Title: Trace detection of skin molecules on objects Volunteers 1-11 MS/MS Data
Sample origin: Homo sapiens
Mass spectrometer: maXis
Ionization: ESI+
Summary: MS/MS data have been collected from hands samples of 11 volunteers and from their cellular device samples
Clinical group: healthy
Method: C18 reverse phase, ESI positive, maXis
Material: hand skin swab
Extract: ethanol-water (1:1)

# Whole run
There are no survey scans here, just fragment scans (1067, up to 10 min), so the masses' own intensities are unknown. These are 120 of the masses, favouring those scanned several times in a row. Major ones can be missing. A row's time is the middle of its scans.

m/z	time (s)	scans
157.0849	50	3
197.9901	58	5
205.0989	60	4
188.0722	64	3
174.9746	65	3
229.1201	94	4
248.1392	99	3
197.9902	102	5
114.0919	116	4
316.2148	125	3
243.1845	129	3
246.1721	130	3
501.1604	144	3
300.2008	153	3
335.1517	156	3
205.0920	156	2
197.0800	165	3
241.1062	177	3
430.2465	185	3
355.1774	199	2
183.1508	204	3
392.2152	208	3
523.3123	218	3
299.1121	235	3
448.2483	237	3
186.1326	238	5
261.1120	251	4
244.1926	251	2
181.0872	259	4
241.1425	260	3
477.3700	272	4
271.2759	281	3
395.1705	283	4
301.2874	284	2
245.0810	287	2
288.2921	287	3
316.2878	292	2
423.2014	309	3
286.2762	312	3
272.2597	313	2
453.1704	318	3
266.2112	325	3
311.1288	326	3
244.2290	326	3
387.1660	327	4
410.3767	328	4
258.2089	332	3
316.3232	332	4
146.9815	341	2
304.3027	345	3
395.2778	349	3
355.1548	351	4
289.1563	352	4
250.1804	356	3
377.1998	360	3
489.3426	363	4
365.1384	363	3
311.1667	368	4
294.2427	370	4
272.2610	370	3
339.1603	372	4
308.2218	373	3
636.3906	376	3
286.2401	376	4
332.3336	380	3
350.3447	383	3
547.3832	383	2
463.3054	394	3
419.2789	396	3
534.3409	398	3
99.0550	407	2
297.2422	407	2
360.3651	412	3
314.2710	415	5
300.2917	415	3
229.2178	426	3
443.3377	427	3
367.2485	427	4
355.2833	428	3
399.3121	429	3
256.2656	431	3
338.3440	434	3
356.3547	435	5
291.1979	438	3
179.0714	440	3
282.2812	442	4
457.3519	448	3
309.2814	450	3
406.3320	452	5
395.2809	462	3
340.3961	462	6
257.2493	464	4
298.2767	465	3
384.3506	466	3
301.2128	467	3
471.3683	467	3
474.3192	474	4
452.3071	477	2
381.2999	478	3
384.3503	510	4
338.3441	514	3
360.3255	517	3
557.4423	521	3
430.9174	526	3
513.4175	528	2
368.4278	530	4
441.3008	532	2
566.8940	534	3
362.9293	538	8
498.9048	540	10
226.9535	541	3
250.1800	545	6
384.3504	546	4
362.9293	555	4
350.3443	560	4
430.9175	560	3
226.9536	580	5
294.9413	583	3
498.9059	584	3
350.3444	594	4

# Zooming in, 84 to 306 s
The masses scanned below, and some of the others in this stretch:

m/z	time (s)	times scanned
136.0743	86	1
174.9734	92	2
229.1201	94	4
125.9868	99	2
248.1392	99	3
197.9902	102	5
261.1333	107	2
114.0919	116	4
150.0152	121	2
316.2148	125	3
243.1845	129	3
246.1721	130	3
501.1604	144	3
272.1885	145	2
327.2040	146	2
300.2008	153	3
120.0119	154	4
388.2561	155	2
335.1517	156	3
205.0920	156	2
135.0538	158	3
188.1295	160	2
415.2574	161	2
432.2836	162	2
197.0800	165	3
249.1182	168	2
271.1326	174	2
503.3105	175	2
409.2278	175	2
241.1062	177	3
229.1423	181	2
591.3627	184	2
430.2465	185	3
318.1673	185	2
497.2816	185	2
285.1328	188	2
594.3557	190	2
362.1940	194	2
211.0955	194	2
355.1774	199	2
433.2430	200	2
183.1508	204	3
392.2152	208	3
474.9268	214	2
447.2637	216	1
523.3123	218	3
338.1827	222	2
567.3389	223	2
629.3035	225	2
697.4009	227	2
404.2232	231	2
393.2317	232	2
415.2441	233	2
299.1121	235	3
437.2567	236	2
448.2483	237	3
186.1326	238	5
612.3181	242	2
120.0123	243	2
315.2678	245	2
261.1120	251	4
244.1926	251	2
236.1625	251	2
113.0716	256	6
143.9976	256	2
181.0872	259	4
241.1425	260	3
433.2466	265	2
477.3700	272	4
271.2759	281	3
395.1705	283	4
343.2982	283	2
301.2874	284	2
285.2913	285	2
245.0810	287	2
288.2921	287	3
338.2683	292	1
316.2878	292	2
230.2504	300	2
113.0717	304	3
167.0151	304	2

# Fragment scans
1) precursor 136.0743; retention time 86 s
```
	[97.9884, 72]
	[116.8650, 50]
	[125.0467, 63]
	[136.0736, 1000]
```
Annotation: Tentative composition C6H11NNaO+. This ion alone may not settle the call.

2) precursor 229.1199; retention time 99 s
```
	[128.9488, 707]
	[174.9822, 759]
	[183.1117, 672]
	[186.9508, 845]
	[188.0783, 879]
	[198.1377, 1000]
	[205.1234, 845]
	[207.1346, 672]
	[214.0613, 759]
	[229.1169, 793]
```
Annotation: Tentative composition C10H17N2O4+. A better scan would help confirm this. Some main peaks are unassigned, so the spectrum may be mixed.

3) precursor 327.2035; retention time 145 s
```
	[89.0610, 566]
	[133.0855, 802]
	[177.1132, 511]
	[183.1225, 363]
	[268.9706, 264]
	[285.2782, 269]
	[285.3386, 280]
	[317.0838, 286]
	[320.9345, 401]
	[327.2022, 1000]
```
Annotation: Tentatively heptaethylene glycol, OCCOCCOCCOCCOCCOCCOCCO (C14H30O8, [M+H]+).

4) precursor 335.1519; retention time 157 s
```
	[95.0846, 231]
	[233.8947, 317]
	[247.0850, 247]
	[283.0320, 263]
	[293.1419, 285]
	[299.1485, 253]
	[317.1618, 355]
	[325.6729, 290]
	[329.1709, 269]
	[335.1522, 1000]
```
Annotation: Unknown.

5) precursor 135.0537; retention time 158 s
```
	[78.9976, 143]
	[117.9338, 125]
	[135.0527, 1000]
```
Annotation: Composition C5H8N2NaO+; not identified further. This ion alone may not settle the call.

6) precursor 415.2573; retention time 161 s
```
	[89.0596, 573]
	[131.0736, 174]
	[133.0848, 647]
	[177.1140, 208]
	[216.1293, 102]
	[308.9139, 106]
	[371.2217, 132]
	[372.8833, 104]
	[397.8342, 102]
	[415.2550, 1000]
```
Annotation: [M+H]+ of C18H38O10, probably Nonaethylene glycol, OCCOCCOCCOCCOCCOCCOCCOCCOCCO.

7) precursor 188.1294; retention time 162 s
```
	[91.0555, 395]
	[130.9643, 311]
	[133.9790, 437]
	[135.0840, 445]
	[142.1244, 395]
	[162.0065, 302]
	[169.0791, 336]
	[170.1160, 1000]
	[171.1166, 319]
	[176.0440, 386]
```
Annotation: Ion C9H18NO3+, likely [M+H]+ of C9H17NO3; structure open. Some main peaks are unassigned, so the spectrum may be mixed.

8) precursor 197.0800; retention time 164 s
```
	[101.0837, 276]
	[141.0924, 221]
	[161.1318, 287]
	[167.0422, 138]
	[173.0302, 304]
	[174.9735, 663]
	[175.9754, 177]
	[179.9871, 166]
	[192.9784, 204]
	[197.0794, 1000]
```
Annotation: Tentative composition C8H14NaO4+. This ion alone may not settle the call. Some main peaks are unassigned, so the spectrum may be mixed.

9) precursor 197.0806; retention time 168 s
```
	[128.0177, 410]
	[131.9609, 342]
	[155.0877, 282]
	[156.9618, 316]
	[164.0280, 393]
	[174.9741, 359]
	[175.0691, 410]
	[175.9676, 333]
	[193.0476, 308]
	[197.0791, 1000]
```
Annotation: Composition C8H14NaO4+; not identified further. This ion alone may not settle the call. Some main peaks are unassigned, so the spectrum may be mixed.

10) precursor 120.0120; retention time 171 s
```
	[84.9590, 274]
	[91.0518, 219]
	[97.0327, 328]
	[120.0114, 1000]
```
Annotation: Tentative composition C3H6NO2S+. A better scan would help confirm this.

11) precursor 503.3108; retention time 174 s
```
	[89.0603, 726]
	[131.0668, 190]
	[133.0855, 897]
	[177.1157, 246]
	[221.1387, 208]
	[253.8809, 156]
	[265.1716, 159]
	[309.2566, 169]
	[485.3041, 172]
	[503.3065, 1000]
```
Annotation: [M+H]+ of C22H46O12, probably undecaethylene glycol, OCCOCCOCCOCCOCCOCCOCCOCCOCCOCCOCCO.

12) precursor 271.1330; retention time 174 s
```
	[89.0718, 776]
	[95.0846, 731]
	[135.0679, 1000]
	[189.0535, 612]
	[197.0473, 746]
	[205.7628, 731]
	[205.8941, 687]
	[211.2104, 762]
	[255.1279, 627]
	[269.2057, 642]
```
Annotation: Tentative composition C15H20NaO3+. This ion alone may not settle the call. Some main peaks are unassigned, so the spectrum may be mixed.

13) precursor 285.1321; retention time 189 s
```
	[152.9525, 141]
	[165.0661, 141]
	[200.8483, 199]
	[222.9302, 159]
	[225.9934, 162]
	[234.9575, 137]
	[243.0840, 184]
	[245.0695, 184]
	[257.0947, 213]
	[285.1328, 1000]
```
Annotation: Tentative composition C12H22NaO6+. This ion alone may not settle the call.

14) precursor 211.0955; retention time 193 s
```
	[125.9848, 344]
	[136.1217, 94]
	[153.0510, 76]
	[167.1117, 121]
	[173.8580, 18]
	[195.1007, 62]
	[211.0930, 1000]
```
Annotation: Composition C9H16NaO4+; not identified further. This ion alone may not settle the call.

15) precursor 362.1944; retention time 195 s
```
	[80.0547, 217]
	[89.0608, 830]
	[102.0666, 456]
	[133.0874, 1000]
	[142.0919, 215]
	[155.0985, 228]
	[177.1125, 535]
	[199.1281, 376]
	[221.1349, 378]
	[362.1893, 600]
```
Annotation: Low-mass fragments fit 89.0608 C4H9O2+.

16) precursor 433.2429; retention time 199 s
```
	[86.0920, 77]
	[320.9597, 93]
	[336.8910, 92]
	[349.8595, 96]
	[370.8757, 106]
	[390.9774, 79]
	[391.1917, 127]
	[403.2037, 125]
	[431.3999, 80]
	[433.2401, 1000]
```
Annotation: Losses from the precursor: C3H6 to 391.1917.

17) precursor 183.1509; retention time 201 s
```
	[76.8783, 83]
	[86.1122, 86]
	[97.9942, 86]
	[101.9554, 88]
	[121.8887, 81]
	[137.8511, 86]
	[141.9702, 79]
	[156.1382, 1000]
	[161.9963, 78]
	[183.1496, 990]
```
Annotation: Ion C10H19N2O+, likely [M+H]+ of C10H18N2O; structure open. A better scan would help confirm this. Estimated probability 0.92.
Peaks: m/z 183.1496 precursor; m/z 156.1382 C9H18NO+ (loss of HCN)

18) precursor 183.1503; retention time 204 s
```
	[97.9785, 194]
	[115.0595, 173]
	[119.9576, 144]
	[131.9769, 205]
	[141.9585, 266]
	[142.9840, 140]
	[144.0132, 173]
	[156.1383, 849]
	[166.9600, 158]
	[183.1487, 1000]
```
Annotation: Composition C10H19N2O+; not identified further. A better scan would help confirm this.

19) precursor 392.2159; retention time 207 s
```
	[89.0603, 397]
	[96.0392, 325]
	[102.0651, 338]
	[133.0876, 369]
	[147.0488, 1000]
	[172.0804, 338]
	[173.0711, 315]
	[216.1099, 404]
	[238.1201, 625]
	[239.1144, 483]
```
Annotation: Low-mass fragments fit 102.0651 C3H8N3O+, 89.0603 C4H9O2+.

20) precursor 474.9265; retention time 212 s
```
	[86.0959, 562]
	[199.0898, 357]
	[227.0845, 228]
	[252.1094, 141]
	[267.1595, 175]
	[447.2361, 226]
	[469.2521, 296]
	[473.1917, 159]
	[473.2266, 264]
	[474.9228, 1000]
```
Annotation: Low-mass fragments fit 86.0959 C5H12N+.

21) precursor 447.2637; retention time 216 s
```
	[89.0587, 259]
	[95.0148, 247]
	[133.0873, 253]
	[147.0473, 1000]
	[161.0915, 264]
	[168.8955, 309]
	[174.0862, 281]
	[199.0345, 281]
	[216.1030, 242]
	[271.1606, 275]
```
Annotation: Low-mass fragments fit 174.0862 C6H12N3O3+, 161.0915 C6H13N2O3+, 89.0587 C4H9O2+.

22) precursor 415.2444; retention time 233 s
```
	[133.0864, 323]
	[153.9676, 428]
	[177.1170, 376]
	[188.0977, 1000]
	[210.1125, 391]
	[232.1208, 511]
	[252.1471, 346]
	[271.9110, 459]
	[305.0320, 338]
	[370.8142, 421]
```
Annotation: Low-mass fragments fit 133.0864 C6H13O3+.

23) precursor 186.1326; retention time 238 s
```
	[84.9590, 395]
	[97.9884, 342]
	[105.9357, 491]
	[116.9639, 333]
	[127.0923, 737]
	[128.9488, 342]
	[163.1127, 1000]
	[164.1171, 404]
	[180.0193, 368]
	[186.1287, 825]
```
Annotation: No confident match or formula.

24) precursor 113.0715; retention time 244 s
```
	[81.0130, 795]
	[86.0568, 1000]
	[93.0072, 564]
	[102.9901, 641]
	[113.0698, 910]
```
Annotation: Tentative composition C5H9N2O+. Some main peaks are unassigned, so the spectrum may be mixed.

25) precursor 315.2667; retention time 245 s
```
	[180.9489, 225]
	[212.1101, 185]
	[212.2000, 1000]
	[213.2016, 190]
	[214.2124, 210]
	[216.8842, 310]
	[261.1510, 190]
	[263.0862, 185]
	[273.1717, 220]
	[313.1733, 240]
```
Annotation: Composition C17H35N2O3+; not identified further. A better scan would help confirm this. Some main peaks are unassigned, so the spectrum may be mixed.

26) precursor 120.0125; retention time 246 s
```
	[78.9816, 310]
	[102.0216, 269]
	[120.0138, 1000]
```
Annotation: Likely inorganic or metal-containing ion. A better scan would help confirm this. Estimated probability 0.66.

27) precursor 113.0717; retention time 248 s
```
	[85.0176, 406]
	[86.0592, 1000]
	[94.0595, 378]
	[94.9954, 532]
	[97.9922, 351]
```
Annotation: Ion C5H9N2O+, likely [M+H]+ of C5H8N2O; structure open. Some main peaks are unassigned, so the spectrum may be mixed.

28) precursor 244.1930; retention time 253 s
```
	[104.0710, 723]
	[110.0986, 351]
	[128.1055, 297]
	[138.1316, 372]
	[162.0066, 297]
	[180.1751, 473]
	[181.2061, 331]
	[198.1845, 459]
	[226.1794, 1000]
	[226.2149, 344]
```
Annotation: Composition C13H26NO3+; not identified further.

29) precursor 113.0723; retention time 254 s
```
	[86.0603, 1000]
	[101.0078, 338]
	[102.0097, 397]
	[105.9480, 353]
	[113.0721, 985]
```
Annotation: Ion C5H9N2O+, likely [M+H]+ of C5H8N2O; structure open.

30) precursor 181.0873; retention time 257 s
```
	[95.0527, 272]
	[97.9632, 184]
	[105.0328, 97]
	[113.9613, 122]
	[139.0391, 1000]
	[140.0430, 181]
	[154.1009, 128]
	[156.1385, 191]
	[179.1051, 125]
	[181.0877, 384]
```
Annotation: Ion C10H13O3+, likely [M+H]+ of C10H12O3; structure open.

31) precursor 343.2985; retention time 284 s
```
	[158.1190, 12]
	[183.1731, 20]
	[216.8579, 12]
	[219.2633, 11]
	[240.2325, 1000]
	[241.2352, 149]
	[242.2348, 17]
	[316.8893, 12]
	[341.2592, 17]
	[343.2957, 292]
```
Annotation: Composition C19H39N2O3+; not identified further. Estimated probability 1.00.
Peaks: m/z 343.2957 precursor; m/z 240.2325 C15H30NO+ (loss of C4H9NO2)

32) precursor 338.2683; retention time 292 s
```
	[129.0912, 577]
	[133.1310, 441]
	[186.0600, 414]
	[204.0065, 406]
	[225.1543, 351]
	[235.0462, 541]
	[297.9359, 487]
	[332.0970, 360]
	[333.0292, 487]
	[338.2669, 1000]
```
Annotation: Composition C18H37NNaO3+; not identified further. This ion alone may not settle the call. Some main peaks are unassigned, so the spectrum may be mixed.

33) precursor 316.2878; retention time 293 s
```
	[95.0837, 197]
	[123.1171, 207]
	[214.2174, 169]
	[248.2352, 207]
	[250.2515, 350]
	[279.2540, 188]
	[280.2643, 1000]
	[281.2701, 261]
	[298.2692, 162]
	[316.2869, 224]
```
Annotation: Ion C18H38NO3+, likely [M+H]+ of C18H37NO3; structure open. Estimated probability 0.92.
Peaks: m/z 316.2869 precursor; m/z 280.2643 C18H34NO+ (loss of 2 H2O); m/z 250.2515 C17H32N+; m/z 214.2174 C13H28NO+ (loss of C5H10O2); m/z 123.1171 C9H15+

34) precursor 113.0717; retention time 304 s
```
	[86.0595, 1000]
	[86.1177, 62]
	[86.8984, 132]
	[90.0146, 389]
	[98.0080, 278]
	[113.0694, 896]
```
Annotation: Ion C5H9N2O+, likely [M+H]+ of C5H8N2O; structure open. Estimated probability 0.93.
Peaks: m/z 86.0595 C4H8NO+ (loss of HCN)

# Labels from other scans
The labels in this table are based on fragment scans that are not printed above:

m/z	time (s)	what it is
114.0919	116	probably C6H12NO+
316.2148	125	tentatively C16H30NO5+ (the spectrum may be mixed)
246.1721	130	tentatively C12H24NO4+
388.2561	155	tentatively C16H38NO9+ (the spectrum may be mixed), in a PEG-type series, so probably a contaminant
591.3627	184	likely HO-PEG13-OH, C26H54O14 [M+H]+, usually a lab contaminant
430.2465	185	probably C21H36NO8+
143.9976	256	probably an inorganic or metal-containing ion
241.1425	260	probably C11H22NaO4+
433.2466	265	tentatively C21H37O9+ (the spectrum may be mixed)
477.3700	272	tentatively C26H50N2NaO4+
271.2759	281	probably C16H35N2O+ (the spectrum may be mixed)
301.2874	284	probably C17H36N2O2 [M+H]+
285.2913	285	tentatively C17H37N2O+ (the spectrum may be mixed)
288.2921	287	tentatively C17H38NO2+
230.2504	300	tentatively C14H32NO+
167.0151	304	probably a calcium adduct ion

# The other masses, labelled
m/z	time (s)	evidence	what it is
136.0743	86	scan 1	tentatively C6H11NNaO+
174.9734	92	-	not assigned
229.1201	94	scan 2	tentatively C10H17N2O4+ (the spectrum may be mixed)
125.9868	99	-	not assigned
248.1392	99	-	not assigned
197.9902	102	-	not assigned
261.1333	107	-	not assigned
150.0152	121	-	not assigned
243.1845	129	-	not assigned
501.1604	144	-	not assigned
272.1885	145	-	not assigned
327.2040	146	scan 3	tentatively heptaethylene glycol, C14H30O8 [M+H]+, usually a lab contaminant
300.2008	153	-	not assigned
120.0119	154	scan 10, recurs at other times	tentatively C3H6NO2S+ (perhaps background, or a peak's tail)
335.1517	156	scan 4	not assigned
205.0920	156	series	probably a PEG-type polymer or detergent, in a series with steps of C2H4O
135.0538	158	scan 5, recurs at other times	probably C5H8N2NaO+ (perhaps background, or a peak's tail)
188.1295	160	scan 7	probably C9H17NO3 [M+H]+ (the spectrum may be mixed)
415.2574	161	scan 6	likely Nonaethylene glycol, C18H38O10 [M+H]+, usually a lab contaminant
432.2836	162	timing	probably [M+NH4]+ of the molecule that gives 415.2574 (likely Nonaethylene glycol), usually a lab contaminant
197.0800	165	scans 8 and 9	tentatively C8H14NaO4+ (the spectrum may be mixed)
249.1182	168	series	probably a PEG-type polymer or detergent, in a series with steps of C2H4O
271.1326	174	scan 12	tentatively C15H20NaO3+ (the spectrum may be mixed), in a PEG-type series, so probably a contaminant
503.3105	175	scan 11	likely undecaethylene glycol, C22H46O12 [M+H]+, usually a lab contaminant
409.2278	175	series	probably a PEG-type polymer or detergent, in a series with steps of C2H4O
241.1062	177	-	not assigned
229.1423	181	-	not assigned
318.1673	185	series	probably a PEG-type polymer or detergent, in a series with steps of C2H4O
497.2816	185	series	probably a PEG-type polymer or detergent, in a series with steps of C2H4O
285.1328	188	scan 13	tentatively C12H22NaO6+
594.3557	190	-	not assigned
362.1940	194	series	probably a PEG-type polymer or detergent, in a series with steps of C2H4O
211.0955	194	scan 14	probably C9H16NaO4+
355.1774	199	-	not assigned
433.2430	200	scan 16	not assigned
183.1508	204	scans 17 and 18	probably C10H18N2O [M+H]+
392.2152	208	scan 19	not assigned
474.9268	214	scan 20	not assigned
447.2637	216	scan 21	not assigned
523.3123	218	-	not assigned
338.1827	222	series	probably a PEG-type polymer or detergent, in a series with steps of C2H4O
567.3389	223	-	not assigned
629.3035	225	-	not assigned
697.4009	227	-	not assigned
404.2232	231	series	probably a PEG-type polymer or detergent, in a series with steps of C2H4O
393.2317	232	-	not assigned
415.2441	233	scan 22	not assigned
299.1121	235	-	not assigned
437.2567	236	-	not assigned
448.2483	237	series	probably a PEG-type polymer or detergent, in a series with steps of C2H4O
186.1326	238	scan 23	not assigned
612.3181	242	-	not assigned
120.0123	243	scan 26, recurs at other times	probably an inorganic or metal-containing ion (perhaps background, or a peak's tail)
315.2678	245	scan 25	probably C17H35N2O3+ (the spectrum may be mixed)
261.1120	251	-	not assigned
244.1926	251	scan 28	probably C13H26NO3+
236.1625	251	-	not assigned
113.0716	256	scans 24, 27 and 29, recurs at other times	probably C5H8N2O [M+H]+ (the spectrum may be mixed) (perhaps background, or a peak's tail)
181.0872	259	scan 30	probably C10H12O3 [M+H]+
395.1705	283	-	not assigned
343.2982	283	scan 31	C19H39N2O3+
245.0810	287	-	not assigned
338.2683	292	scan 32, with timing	probably [M+Na]+ of the molecule that gives 316.2878 (C18H37NO3)
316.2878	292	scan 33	probably C18H37NO3 [M+H]+
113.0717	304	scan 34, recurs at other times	probably C5H8N2O [M+H]+ (perhaps background, or a peak's tail)

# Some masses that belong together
- At 161 s, 2 masses probably come from one molecule, likely Nonaethylene glycol (C18H38O10), usually a lab contaminant: 415.2574 [M+H]+ and 432.2836 [M+NH4]+.
- At 292 s, 2 masses probably come from one molecule, C18H37NO3: 316.2878 [M+H]+ and 338.2683 [M+Na]+.